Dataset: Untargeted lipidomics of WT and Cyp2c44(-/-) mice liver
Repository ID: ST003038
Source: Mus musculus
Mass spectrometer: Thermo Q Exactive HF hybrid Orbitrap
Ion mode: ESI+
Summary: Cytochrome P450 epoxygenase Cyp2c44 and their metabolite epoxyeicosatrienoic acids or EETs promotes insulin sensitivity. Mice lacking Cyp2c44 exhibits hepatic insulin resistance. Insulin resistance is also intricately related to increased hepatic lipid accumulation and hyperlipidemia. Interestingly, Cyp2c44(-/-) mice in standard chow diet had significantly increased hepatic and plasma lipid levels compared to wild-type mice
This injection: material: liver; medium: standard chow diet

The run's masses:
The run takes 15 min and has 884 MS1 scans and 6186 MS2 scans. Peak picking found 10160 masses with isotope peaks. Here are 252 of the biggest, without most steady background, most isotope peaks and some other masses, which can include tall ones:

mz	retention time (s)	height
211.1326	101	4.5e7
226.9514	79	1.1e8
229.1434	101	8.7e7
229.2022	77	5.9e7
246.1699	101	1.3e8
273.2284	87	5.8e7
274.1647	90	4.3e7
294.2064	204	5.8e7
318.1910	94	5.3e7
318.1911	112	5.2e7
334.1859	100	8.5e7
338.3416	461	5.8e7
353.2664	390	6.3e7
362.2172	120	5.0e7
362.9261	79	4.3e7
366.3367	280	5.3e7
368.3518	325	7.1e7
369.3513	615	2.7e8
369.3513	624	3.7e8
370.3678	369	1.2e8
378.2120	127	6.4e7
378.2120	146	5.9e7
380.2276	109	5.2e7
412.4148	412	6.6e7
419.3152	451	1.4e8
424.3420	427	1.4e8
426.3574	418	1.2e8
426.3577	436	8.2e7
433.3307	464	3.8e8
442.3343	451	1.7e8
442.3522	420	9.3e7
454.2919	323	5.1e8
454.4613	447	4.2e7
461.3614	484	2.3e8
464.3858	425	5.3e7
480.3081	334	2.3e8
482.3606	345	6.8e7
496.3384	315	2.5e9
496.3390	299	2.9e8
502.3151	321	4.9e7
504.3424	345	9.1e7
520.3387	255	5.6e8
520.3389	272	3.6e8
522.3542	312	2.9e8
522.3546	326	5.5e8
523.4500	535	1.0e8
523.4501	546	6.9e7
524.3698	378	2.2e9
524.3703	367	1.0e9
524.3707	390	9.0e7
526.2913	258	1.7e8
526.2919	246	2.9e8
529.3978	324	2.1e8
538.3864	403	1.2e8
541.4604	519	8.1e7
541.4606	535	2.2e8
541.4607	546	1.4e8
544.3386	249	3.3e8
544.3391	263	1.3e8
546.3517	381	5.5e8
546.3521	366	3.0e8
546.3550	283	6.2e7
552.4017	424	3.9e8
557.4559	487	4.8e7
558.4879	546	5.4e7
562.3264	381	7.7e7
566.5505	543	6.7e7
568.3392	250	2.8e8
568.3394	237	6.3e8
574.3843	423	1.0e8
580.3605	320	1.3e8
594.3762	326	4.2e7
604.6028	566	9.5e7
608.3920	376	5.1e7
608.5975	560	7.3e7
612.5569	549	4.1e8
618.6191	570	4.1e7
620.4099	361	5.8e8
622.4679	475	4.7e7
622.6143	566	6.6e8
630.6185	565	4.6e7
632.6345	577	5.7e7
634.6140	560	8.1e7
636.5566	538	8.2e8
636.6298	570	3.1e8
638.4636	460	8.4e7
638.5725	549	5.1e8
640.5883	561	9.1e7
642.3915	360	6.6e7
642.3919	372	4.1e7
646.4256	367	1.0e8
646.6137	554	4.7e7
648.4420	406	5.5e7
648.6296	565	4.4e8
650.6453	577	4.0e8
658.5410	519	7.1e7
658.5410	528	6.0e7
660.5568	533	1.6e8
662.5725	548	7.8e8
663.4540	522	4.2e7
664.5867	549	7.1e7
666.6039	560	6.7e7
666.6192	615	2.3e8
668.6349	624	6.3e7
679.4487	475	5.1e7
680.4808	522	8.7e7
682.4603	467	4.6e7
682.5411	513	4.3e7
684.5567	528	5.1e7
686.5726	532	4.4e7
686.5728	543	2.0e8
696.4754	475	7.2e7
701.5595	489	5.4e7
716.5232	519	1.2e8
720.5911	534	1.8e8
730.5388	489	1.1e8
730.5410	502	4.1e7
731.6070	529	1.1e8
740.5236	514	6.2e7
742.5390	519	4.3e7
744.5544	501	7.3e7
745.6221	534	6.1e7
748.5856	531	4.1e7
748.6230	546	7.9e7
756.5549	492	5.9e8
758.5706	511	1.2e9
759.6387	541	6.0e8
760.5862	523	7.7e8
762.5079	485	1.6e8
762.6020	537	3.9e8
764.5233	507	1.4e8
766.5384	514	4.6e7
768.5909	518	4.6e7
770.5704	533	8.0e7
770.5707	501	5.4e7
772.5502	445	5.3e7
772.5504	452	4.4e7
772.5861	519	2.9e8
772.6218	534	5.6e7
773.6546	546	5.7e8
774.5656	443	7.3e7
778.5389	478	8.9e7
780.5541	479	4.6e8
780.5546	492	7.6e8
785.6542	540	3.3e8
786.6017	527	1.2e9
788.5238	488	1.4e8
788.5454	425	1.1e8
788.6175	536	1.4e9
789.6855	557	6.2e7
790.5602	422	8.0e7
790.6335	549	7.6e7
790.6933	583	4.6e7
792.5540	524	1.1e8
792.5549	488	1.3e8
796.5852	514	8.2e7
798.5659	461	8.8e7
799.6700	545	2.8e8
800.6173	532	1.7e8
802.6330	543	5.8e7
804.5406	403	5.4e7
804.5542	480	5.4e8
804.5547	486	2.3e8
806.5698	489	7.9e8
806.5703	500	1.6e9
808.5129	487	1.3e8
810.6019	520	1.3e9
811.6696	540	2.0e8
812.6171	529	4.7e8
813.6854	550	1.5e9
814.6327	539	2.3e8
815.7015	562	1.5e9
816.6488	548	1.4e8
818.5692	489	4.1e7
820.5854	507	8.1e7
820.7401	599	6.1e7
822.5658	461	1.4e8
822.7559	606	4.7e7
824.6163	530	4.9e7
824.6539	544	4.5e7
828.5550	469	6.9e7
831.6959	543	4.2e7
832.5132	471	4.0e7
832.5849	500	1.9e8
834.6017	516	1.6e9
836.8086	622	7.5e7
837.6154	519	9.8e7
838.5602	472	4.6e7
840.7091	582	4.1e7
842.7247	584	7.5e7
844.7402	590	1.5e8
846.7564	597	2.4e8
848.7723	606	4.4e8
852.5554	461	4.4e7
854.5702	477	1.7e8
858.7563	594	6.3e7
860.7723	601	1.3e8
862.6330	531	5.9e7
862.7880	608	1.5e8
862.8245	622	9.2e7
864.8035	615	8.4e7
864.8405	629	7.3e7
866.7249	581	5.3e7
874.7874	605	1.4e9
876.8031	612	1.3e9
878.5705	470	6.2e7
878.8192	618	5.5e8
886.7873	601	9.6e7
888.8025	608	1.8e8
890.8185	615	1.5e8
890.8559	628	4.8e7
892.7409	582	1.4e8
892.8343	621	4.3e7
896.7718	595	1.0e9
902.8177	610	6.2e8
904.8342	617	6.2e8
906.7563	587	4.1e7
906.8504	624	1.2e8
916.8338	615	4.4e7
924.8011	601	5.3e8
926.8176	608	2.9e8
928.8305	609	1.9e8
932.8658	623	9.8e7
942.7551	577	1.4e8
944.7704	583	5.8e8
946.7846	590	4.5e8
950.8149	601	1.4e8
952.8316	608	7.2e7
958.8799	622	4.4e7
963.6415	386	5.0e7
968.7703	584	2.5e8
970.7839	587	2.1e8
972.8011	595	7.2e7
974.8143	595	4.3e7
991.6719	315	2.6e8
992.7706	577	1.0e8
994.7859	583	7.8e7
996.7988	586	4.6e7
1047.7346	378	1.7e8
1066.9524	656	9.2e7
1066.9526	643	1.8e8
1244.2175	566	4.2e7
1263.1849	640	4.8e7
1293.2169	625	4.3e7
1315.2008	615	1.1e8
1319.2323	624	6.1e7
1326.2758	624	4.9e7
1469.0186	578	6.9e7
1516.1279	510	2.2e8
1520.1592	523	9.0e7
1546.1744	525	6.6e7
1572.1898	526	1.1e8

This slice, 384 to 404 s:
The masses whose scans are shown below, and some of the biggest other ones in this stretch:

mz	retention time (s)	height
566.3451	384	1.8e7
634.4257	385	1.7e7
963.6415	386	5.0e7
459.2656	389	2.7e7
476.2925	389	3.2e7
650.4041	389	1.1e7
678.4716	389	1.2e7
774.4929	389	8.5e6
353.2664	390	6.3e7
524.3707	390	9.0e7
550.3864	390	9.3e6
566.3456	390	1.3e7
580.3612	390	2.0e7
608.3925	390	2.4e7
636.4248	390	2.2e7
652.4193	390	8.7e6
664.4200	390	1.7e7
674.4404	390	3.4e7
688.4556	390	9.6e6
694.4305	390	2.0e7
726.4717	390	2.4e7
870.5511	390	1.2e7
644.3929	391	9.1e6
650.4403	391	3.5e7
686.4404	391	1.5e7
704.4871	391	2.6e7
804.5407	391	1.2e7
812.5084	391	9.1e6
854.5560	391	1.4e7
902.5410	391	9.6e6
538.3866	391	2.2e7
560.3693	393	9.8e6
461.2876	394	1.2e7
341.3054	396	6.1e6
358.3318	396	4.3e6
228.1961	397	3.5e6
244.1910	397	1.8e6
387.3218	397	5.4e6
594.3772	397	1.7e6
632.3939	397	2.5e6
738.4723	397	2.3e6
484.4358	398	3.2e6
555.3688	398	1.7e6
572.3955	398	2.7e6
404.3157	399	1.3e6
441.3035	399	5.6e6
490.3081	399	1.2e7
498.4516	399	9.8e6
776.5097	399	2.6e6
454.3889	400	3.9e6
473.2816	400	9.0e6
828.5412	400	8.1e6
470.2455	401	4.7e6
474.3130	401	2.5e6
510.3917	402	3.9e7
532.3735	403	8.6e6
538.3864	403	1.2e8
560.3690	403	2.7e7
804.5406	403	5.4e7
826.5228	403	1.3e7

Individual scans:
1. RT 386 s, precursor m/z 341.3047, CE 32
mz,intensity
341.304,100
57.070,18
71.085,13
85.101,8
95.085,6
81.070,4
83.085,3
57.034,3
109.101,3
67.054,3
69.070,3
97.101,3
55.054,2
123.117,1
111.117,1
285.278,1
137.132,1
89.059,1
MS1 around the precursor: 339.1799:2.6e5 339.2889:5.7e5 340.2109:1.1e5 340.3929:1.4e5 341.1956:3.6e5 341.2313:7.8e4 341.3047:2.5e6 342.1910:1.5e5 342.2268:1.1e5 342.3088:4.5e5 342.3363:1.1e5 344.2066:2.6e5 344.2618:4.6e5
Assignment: Composition C21H41O3+; not identified further. (p = 1.00). Likely class: Glycerolipids.
Peak formulas, by exact mass: 55.054 C4H7+; 57.034 C3H5O+; 57.070 C4H9+; 67.054 C5H7+; 69.070 C5H9+; 71.085 C5H11+; 81.070 C6H9+; 83.085 C6H11+; 85.101 C6H13+; 95.085 C7H11+; 97.101 C7H13+; 109.101 C8H13+; 111.117 C8H15+; 341.304 C21H41O3+ precursor

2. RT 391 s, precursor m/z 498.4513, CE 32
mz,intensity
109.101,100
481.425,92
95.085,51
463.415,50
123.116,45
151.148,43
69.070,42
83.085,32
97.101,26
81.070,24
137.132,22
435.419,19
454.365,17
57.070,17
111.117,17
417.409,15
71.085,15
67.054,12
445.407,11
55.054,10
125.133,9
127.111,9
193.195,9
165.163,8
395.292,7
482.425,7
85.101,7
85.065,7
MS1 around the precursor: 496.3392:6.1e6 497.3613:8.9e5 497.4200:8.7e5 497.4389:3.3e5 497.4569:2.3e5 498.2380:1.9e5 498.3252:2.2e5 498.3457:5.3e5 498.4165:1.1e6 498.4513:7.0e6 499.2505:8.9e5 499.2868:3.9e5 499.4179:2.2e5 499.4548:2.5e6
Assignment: Composition C30H60NO4+; not identified further. (p = 0.98).
Peak formulas, by exact mass: 55.054 C4H7+; 57.070 C4H9+; 67.054 C5H7+; 69.070 C5H9+; 71.085 C5H11+; 81.070 C6H9+; 83.085 C6H11+; 85.065 C5H9O+; 85.101 C6H13+; 95.085 C7H11+; 97.101 C7H13+; 109.101 C8H13+; 111.117 C8H15+; 125.133 C9H17+; 127.111 C8H15O+; 137.132 C10H17+; 151.148 C11H19+; 165.163 C12H21+; 193.195 C14H25+; 417.409 C29H53O+; 435.419 C29H55O2+; 463.415 C30H55O3+; 481.425 C30H57O4+

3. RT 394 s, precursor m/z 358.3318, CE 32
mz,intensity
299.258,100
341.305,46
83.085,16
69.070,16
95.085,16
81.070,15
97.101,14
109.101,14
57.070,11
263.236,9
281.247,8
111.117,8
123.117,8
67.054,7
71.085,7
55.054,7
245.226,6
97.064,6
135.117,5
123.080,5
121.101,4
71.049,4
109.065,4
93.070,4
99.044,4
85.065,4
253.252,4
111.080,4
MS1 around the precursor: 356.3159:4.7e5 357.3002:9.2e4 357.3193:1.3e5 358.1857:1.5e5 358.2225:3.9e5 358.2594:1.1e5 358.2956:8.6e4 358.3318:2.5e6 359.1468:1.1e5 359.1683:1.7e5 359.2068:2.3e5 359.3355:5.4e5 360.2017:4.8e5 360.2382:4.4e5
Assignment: Composition C21H44NO3+; not identified further. (p = 0.97).
Peak formulas, by exact mass: 55.054 C4H7+; 57.070 C4H9+; 67.054 C5H7+; 69.070 C5H9+; 71.049 C4H7O+; 71.085 C5H11+; 81.070 C6H9+; 83.085 C6H11+; 85.065 C5H9O+; 93.070 C7H9+; 95.085 C7H11+; 97.064 C6H9O+; 97.101 C7H13+; 99.044 C5H7O2+; 109.065 C7H9O+; 109.101 C8H13+; 111.117 C8H15+; 135.117 C10H15+; 245.226 C18H29+; 263.236 C18H31O+; 281.247 C18H33O2+; 299.258 C18H35O3+; 341.305 C21H41O3+

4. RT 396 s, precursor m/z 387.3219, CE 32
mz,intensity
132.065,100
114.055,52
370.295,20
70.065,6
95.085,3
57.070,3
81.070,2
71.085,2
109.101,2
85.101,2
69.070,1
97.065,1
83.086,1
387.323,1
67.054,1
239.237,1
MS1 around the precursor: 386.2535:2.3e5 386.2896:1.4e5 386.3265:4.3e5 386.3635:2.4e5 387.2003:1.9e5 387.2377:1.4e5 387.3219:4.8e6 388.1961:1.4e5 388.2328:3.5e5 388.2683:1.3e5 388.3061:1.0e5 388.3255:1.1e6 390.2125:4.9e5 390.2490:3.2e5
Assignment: Ion C21H43N2O4+, likely [M+NH4]+ of C21H39NO4; structure open. (p = 0.85).
Peak formulas, by exact mass: 70.065 C4H8N+; 114.055 C5H8NO2+; 132.065 C5H10NO3+; 370.295 C21H40NO4+; 387.323 C21H43N2O4+ precursor

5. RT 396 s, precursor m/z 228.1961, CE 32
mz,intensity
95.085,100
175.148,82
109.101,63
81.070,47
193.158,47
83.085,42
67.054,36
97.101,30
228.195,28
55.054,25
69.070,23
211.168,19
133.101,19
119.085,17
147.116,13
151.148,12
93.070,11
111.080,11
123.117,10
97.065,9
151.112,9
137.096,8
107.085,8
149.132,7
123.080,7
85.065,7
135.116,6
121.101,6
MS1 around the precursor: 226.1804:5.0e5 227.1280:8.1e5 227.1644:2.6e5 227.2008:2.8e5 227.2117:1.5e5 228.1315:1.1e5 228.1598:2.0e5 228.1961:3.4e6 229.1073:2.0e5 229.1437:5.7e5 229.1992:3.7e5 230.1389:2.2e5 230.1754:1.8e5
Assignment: Composition C13H26NO2+; not identified further. (p = 1.00). Likely class: Fatty Acyls.
Peak formulas, by exact mass: 55.054 C4H7+; 67.054 C5H7+; 69.070 C5H9+; 81.070 C6H9+; 83.085 C6H11+; 85.065 C5H9O+; 93.070 C7H9+; 95.085 C7H11+; 97.065 C6H9O+; 97.101 C7H13+; 107.085 C8H11+; 109.101 C8H13+; 111.080 C7H11O+; 119.085 C9H11+; 133.101 C10H13+; 135.116 C10H15+; 147.116 C11H15+; 149.132 C11H17+; 151.112 C10H15O+; 151.148 C11H19+; 175.148 C13H19+; 193.158 C13H21O+; 211.168 C13H23O2+; 228.195 C13H26NO2+ precursor

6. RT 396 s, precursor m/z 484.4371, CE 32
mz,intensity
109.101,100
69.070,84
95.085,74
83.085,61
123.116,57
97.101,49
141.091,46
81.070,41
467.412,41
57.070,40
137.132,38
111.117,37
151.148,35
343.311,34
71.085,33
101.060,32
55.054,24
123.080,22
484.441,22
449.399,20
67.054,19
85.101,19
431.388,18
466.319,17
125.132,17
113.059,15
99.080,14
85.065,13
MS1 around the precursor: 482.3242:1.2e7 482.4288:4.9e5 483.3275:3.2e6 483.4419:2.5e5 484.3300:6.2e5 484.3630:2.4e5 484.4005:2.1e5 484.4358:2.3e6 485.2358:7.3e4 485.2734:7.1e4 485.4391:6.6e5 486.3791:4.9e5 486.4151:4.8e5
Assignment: Losses from the precursor: H2O + NH3 to 449.399. Tentative formulas, best first: C29H58NO4+ 0.88. Assuming C29H58NO4+: fragment formulas: 449.399 C29H53O3+, 431.388 C29H51O2+, 151.148 C11H19+, 141.091 C8H13O2+, 137.132 C10H17+, 125.132 C9H17+, 113.059 C6H9O2+, 111.117 C8H15+, 109.101 C8H13+, 101.060 C5H9O2+, 99.080 C6H11O+, 97.101 C7H13+, 95.085 C7H11+, 85.101 C6H13+, 85.065 C5H9O+, 83.085 C6H11+, 81.070 C6H9+, 71.085 C5H11+, 69.070 C5H9+, 67.054 C5H7+, 57.070 C4H9+, 55.054 C4H7+.

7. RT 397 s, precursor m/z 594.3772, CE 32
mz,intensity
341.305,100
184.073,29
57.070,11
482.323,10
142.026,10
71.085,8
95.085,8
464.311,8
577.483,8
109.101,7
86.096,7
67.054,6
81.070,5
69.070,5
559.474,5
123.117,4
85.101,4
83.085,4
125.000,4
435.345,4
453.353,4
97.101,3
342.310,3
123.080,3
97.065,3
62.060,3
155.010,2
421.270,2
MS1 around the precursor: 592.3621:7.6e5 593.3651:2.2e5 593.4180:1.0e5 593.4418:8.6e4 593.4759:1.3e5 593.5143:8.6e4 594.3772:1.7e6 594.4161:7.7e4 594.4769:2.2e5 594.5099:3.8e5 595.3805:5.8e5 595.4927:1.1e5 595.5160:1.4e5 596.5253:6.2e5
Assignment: Best ion formula, uncertain: C29H57NO9P+. (p = 0.73). Likely class: Glycerophospholipids.
Peak formulas, by exact mass: 57.070 C4H9+; 67.054 C5H7+; 69.070 C5H9+; 71.085 C5H11+; 81.070 C6H9+; 85.101 C6H13+; 86.096 C5H12N+; 95.085 C7H11+; 109.101 C8H13+; 142.026 C2H9NO4P+; 184.073 C5H15NO4P+; 341.305 C21H41O3+; 464.311 C23H47NO6P+; 482.323 C23H49NO7P+

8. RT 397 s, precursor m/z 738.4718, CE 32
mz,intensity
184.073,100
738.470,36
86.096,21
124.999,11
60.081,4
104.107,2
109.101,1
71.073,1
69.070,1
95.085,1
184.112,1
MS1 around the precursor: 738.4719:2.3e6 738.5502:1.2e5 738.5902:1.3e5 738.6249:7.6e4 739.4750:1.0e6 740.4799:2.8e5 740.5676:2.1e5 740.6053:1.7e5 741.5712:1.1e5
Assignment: Low-mass fragments fit 86.096 C5H12N+. Tentative formulas, best first: C40H69NO9P+ 0.38.

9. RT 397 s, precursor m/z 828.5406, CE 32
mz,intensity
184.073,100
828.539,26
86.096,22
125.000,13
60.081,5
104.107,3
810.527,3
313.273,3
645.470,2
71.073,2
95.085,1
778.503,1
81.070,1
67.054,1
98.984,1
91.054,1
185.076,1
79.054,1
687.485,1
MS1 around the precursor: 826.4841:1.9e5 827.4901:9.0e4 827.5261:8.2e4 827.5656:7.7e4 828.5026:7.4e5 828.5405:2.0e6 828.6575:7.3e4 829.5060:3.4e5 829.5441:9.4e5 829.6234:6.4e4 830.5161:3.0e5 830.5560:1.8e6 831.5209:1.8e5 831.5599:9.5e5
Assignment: Best ion formula, uncertain: C44H79NO11P+. (p = 0.87). Likely class: Glycerophospholipids.
Peak formulas, by exact mass: 60.081 C3H10N+; 86.096 C5H12N+; 125.000 C2H6O4P+; 184.073 C5H15NO4P+; 828.539 C44H79NO11P+ precursor

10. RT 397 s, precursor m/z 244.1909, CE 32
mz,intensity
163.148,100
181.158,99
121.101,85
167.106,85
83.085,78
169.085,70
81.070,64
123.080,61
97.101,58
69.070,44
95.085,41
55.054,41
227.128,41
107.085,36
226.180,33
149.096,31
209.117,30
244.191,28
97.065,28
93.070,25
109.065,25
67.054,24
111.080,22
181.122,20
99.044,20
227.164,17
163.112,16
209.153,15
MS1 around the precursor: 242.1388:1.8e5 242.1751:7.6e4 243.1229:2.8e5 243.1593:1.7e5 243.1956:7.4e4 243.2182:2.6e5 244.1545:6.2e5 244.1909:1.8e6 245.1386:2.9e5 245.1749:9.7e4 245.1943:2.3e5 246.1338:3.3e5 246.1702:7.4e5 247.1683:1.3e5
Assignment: Composition C13H26NO3+; not identified further. (p = 0.99).
Peak formulas, by exact mass: 55.054 C4H7+; 67.054 C5H7+; 69.070 C5H9+; 81.070 C6H9+; 83.085 C6H11+; 93.070 C7H9+; 95.085 C7H11+; 97.065 C6H9O+; 97.101 C7H13+; 99.044 C5H7O2+; 107.085 C8H11+; 109.065 C7H9O+; 111.080 C7H11O+; 149.096 C10H13O+; 163.112 C11H15O+; 163.148 C12H19+; 167.106 C10H15O2+; 181.122 C11H17O2+; 181.158 C12H21O+; 209.153 C13H21O2+; 226.180 C13H24NO2+; 227.164 C13H23O3+; 244.191 C13H26NO3+ precursor

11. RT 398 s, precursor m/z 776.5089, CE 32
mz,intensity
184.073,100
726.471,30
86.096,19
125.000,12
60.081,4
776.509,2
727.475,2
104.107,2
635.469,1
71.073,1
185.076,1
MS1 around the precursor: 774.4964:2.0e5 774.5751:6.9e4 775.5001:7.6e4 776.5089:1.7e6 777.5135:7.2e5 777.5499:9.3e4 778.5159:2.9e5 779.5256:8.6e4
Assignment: Best ion formula, uncertain: C40H75NO11P+. (p = 0.64). Likely class: Glycerophospholipids.
Peak formulas, by exact mass: 60.081 C3H10N+; 86.096 C5H12N+; 125.000 C2H6O4P+; 184.073 C5H15NO4P+; 726.471 C39H69NO9P+; 776.509 C40H75NO11P+ precursor
Candidates for C40H74NO11P [M+H]+, with the chance of each: CCCCCCCCCCCCCC(=O)OCC(COP(=O)([O-])OCC[N+](C)(C)C)OC(=O)CC=CCC1C(O)CC(O)C1C=CC(O)CCCCC: 0.07; CCCCCCCCCCCCCC(=O)OC(COC(=O)CC=CCC1C(O)CC(O)C1C=CC(O)CCCCC)COP(=O)([O-])OCC[N+](C)(C)C: 0.05; other: 0.88

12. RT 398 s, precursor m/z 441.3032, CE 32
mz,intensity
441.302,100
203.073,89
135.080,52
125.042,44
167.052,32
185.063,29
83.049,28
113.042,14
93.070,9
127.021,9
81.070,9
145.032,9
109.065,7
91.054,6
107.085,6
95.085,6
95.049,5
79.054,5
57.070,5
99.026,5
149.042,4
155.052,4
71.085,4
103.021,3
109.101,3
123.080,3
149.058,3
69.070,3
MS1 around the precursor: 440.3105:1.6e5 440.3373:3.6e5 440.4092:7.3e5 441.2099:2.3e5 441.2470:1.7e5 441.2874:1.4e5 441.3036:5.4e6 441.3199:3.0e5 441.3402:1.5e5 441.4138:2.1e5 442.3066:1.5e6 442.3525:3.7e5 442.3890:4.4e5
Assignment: Tentative formulas, best first: C25H45O4S+ 0.59. The first would be C25H44O4S as [M+H]+. Assuming C25H45O4S+: fragment formulas: 203.073 C9H15O3S+, 185.063 C9H13O2S+, 167.052 C9H11OS+, 155.052 C8H11OS+, 149.042 C9H9S+, 145.032 C6H9O2S+, 135.080 C9H11O+, 127.021 C6H7OS+, 125.042 C7H9S+, 113.042 C6H9S+, 109.065 C7H9O+, 107.085 C8H11+, 99.026 C5H7S+, 95.085 C7H11+, 95.049 C6H7O+, 93.070 C7H9+, 91.054 C7H7+, 83.049 C5H7O+, 81.070 C6H9+, 79.054 C6H7+, 71.085 C5H11+, 57.070 C4H9+.

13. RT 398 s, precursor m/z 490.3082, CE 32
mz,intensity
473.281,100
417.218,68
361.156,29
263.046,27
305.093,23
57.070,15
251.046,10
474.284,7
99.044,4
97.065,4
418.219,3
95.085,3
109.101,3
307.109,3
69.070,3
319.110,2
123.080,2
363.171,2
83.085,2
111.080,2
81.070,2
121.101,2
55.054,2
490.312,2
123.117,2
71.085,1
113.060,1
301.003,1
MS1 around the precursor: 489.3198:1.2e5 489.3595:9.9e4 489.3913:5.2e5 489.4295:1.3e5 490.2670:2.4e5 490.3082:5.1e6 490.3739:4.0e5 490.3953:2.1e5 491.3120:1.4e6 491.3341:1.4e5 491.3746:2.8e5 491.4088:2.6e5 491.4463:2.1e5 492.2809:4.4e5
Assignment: Best ion formula, uncertain: C28H45NO4P+. (p = 0.61).
Peak formulas, by exact mass: 57.070 C4H9+; 251.046 C12H12O4P+; 263.046 C13H12O4P+; 305.093 C16H18O4P+; 361.156 C20H26O4P+; 417.218 C24H34O4P+; 473.281 C28H42O4P+; 490.312 C28H45NO4P+ precursor
Candidates for C28H41O4P [M+NH4]+, with the chance of each: CC(C)(C)c1cc2c(c(C(C)(C)C)c1)OP(=O)(O)Oc1c-2cc(C(C)(C)C)cc1C(C)(C)C: 0.41; other: 0.59

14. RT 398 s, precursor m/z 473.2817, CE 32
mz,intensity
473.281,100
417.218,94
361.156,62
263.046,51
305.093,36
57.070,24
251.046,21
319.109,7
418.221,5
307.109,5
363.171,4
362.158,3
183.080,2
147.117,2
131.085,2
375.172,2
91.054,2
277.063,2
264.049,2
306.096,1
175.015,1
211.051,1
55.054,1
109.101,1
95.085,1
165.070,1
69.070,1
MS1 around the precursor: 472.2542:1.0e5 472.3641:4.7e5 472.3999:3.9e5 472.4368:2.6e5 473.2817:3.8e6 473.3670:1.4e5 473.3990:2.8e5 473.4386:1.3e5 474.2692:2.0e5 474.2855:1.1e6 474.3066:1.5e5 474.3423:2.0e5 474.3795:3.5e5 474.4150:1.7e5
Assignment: Comes out with scan 13, whose fragments include this mass, so it may be a piece formed before the scan. From this scan alone: Ion C28H42O4P+, likely [M+H]+ of C28H41O4P; structure open. (p = 0.84).
Peak formulas, by exact mass: 57.070 C4H9+; 251.046 C12H12O4P+; 263.046 C13H12O4P+; 305.093 C16H18O4P+; 307.109 C16H20O4P+; 319.109 C17H20O4P+; 361.156 C20H26O4P+; 363.171 C20H28O4P+; 417.218 C24H34O4P+; 473.281 C28H42O4P+ precursor
Candidates for C28H41O4P [M+H]+, with the chance of each: CC(C)(C)c1cc2c(c(C(C)(C)C)c1)OP(=O)(O)Oc1c-2cc(C(C)(C)C)cc1C(C)(C)C: 0.19; CC(C)c1cc(C(C)(C)C)cc2c1OP(=O)(O)Oc1c(cc(C(C)(C)C)cc1C(C)(C)C)C2 (in silico): 0.03; other: 0.78

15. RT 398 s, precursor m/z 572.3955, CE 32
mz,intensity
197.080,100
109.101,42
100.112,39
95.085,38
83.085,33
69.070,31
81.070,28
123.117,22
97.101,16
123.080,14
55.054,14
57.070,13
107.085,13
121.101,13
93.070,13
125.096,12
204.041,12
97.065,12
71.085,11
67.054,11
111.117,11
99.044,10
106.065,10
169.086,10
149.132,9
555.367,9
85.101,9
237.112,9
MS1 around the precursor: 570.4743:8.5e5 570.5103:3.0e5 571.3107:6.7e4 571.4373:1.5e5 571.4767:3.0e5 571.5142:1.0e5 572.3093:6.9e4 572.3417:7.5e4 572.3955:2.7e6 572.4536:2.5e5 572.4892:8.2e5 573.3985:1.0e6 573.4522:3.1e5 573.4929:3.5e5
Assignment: Best ion formula, uncertain: C34H54NO6+. (p = 0.74).
Peak formulas, by exact mass: 55.054 C4H7+; 57.070 C4H9+; 67.054 C5H7+; 69.070 C5H9+; 71.085 C5H11+; 81.070 C6H9+; 83.085 C6H11+; 85.101 C6H13+; 93.070 C7H9+; 95.085 C7H11+; 97.065 C6H9O+; 97.101 C7H13+; 99.044 C5H7O2+; 107.085 C8H11+; 109.101 C8H13+; 111.117 C8H15+; 125.096 C8H13O+; 149.132 C11H17+; 169.086 C9H13O3+; 197.080 C10H13O4+; 204.041 C11H8O4+•; 237.112 C13H17O4+; 555.367 C34H51O6+

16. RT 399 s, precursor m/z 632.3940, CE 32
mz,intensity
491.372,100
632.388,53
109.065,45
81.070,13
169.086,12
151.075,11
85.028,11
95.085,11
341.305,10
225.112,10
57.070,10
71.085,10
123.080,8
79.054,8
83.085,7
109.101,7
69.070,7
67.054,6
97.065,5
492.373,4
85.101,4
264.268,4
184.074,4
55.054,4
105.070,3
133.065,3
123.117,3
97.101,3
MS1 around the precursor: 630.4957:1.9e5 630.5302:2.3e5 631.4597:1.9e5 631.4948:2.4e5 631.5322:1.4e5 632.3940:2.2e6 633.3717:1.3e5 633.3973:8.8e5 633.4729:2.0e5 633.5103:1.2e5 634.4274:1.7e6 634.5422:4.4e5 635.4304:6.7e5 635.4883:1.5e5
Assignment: Best ion formula, uncertain: C32H59NO9P+. (p = 0.69).
Peak formulas, by exact mass: 57.070 C4H9+; 67.054 C5H7+; 69.070 C5H9+; 71.085 C5H11+; 79.054 C6H7+; 81.070 C6H9+; 83.085 C6H11+; 85.028 C4H5O2+; 85.101 C6H13+; 95.085 C7H11+; 97.065 C6H9O+; 109.065 C7H9O+; 109.101 C8H13+; 151.075 C9H11O2+; 169.086 C9H13O3+; 225.112 C12H17O4+; 341.305 C21H41O3+; 491.372 C30H51O5+; 632.388 C32H59NO9P+ precursor

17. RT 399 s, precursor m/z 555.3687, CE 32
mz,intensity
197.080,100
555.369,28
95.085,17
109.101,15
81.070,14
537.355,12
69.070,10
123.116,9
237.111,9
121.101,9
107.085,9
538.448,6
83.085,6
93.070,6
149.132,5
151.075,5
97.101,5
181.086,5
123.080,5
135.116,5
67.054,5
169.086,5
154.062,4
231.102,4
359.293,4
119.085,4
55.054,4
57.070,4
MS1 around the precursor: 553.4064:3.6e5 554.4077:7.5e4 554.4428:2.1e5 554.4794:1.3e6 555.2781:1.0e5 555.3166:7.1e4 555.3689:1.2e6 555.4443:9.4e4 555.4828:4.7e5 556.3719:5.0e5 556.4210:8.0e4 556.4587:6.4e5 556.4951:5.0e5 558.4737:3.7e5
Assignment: Composition C34H51O6+; not identified further. (p = 0.94).
Peak formulas, by exact mass: 67.054 C5H7+; 69.070 C5H9+; 81.070 C6H9+; 83.085 C6H11+; 93.070 C7H9+; 95.085 C7H11+; 97.101 C7H13+; 107.085 C8H11+; 109.101 C8H13+; 135.116 C10H15+; 149.132 C11H17+; 151.075 C9H11O2+; 169.086 C9H13O3+; 181.086 C10H13O3+; 197.080 C10H13O4+; 231.102 C14H15O3+; 237.111 C13H17O4+; 537.355 C34H49O5+; 555.369 C34H51O6+ precursor

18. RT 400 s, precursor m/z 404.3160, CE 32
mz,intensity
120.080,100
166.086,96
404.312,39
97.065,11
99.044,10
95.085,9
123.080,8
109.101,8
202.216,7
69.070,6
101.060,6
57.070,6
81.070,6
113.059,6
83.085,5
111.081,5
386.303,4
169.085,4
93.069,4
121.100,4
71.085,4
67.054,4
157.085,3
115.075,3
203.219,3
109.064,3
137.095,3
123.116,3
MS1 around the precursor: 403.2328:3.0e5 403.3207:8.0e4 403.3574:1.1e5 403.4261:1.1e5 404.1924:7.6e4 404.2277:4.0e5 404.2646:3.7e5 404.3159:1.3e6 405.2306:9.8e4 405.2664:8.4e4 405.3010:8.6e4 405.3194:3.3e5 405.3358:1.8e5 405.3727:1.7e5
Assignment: Likely Phe-C16:0, CCCCCCCCCCCCCCCC(=O)NC(Cc1ccccc1)C(=O)O or a close isomer (C25H41NO3, [M+H]+). (p = 0.80). Likely class: Carboxylic acids and derivatives.
Peak formulas, by exact mass: 57.070 C4H9+; 69.070 C5H9+; 81.070 C6H9+; 83.085 C6H11+; 95.085 C7H11+; 97.065 C6H9O+; 99.044 C5H7O2+; 101.060 C5H9O2+; 109.101 C8H13+; 111.081 C7H11O+; 113.059 C6H9O2+; 120.080 C8H10N+; 166.086 C9H12NO2+; 202.216 C12H28NO+; 386.303 C25H40NO2+; 404.312 C25H42NO3+ precursor

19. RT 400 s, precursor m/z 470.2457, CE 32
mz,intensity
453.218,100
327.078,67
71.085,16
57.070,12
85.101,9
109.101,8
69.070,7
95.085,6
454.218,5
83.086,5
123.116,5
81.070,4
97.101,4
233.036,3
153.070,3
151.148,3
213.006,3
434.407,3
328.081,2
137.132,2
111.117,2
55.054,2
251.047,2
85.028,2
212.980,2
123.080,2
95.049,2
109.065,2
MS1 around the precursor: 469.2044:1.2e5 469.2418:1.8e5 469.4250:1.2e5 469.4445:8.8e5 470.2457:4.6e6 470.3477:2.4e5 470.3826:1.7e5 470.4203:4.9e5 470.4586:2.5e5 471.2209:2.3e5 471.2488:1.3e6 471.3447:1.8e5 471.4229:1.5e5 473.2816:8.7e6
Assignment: Ion C27H37NO4P+, likely [M+NH4]+ of C27H33O4P; structure open. (p = 0.78).
Peak formulas, by exact mass: 57.070 C4H9+; 69.070 C5H9+; 71.085 C5H11+; 81.070 C6H9+; 83.086 C6H11+; 85.101 C6H13+; 95.085 C7H11+; 97.101 C7H13+; 109.101 C8H13+; 327.078 C18H16O4P+; 453.218 C27H34O4P+

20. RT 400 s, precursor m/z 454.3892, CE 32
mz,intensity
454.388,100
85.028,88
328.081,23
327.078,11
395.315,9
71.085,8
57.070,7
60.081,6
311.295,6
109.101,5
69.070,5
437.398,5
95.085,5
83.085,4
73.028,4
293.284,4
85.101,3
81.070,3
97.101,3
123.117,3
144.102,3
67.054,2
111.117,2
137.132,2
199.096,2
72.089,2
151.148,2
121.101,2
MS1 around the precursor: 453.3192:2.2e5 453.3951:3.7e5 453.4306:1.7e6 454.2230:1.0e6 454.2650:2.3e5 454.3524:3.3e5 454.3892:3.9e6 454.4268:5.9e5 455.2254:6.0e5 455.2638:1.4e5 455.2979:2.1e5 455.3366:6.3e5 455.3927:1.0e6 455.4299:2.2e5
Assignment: Lipid: CAR 20:1 (C27H51NO4, [M+H]+).
Peak formulas, by exact mass: 57.070 C4H9+; 60.081 C3H10N+; 69.070 C5H9+; 71.085 C5H11+; 73.028 C3H5O2+; 83.085 C6H11+; 85.028 C4H5O2+; 95.085 C7H11+; 109.101 C8H13+; 293.284 C20H37O+; 311.295 C20H39O2+; 395.315 C24H43O4+; 454.388 C27H52NO4+ precursor

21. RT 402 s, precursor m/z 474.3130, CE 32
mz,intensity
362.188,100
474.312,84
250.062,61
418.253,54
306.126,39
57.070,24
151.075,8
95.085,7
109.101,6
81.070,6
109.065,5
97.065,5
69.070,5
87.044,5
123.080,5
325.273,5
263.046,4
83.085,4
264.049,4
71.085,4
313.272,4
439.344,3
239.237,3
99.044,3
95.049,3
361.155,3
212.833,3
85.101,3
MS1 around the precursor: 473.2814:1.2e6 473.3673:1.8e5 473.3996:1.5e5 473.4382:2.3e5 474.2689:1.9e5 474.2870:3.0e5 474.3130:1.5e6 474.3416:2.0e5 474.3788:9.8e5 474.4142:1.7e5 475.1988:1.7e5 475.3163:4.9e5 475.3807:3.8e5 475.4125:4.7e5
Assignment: Best ion formula, uncertain: C28H45NO3P+. (p = 0.72) Likely class: Benzene and substituted derivatives. The spectrum may be mixed.
Peak formulas, by exact mass: 57.070 C4H9+; 69.070 C5H9+; 81.070 C6H9+; 95.085 C7H11+; 109.101 C8H13+; 250.062 C12H13NO3P+; 306.126 C16H21NO3P+; 362.188 C20H29NO3P+; 474.312 C28H45NO3P+ precursor
Candidates for C28H44NO3P [M+H]+, with the chance of each: CC(C)(C)c1ccc(OP(N)(=O)Oc2ccc(C(C)(C)C)cc2C(C)(C)C)c(C(C)(C)C)c1 (in silico): 0.18; other: 0.82

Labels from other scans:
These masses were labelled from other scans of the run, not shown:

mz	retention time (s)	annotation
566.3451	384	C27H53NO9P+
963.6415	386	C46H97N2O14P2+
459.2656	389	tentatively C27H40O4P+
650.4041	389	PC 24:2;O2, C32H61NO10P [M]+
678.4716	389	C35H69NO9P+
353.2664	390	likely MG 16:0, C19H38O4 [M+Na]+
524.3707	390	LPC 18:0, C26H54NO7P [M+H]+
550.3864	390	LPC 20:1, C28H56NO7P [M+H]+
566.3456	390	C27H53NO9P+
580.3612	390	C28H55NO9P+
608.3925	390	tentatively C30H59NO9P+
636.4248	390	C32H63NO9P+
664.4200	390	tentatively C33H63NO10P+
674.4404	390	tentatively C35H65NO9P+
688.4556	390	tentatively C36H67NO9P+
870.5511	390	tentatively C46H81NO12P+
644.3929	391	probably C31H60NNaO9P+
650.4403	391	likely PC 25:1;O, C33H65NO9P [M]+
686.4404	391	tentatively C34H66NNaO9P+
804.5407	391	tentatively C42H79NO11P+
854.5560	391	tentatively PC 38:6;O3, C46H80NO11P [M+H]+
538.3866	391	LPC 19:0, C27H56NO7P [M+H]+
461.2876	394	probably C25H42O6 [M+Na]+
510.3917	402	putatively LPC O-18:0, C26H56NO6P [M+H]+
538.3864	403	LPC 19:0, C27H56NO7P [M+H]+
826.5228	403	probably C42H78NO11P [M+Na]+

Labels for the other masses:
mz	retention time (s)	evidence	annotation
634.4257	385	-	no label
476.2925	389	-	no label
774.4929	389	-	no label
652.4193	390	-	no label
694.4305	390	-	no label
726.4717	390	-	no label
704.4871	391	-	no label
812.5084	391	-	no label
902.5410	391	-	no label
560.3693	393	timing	probably [M+Na]+ of the molecule that gives 538.3866 (LPC 19:0)
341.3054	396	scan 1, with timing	C21H41O3+, probably an in-source fragment of the molecule that gives 358.3318 (C21H44NO3+)
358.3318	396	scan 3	C21H44NO3+
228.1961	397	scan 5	C13H26NO2+
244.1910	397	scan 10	C13H26NO3+
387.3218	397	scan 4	probably C21H39NO4 [M+NH4]+
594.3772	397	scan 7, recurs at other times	tentatively C29H57NO9P+ (perhaps background, or a peak's tail)
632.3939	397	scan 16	tentatively C32H59NO9P+
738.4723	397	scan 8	no label
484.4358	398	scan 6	no label
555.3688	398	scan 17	C34H51O6+
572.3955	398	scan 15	tentatively C34H54NO6+
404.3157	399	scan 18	likely Phe-C16:0 or an isomer, C25H41NO3 [M+H]+
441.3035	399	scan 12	no label
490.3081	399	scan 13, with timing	probably [M+NH4]+ of the molecule that gives 473.2816 (C28H41O4P)
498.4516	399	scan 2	C30H60NO4+
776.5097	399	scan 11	tentatively C40H75NO11P+
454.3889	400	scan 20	CAR 20:1, C27H51NO4 [M+H]+
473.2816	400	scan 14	probably C28H41O4P [M+H]+
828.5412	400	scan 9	tentatively C44H79NO11P+
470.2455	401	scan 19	probably C27H33O4P [M+NH4]+
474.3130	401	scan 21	tentatively C28H45NO3P+ (the spectrum may be mixed)
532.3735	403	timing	probably [M+Na]+ of the molecule that gives 510.3917 (putatively LPC O-18:0)
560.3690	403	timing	probably [M+Na]+ of the molecule that gives 538.3864 (LPC 19:0)
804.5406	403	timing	probably [M+H]+ of the molecule that gives 826.5228 (C42H78NO11P)

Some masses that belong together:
- At 391 s, 2 masses probably come from one molecule, LPC 19:0 (C27H56NO7P): 538.3866 [M+H]+ and 560.3693 [M+Na]+.
- At 400 s, 2 masses probably come from one molecule, C28H41O4P: 473.2816 [M+H]+ and 490.3081 [M+NH4]+.
- At 402 s, 2 masses probably come from one molecule, putatively LPC O-18:0 (C26H56NO6P): 510.3917 [M+H]+ and 532.3735 [M+Na]+.
- At 403 s, 2 masses probably come from one molecule, LPC 19:0 (C27H56NO7P): 538.3864 [M+H]+ and 560.3690 [M+Na]+.
- At 403 s, 2 masses probably come from one molecule, C42H78NO11P: 826.5228 [M+Na]+ and 804.5406 [M+H]+.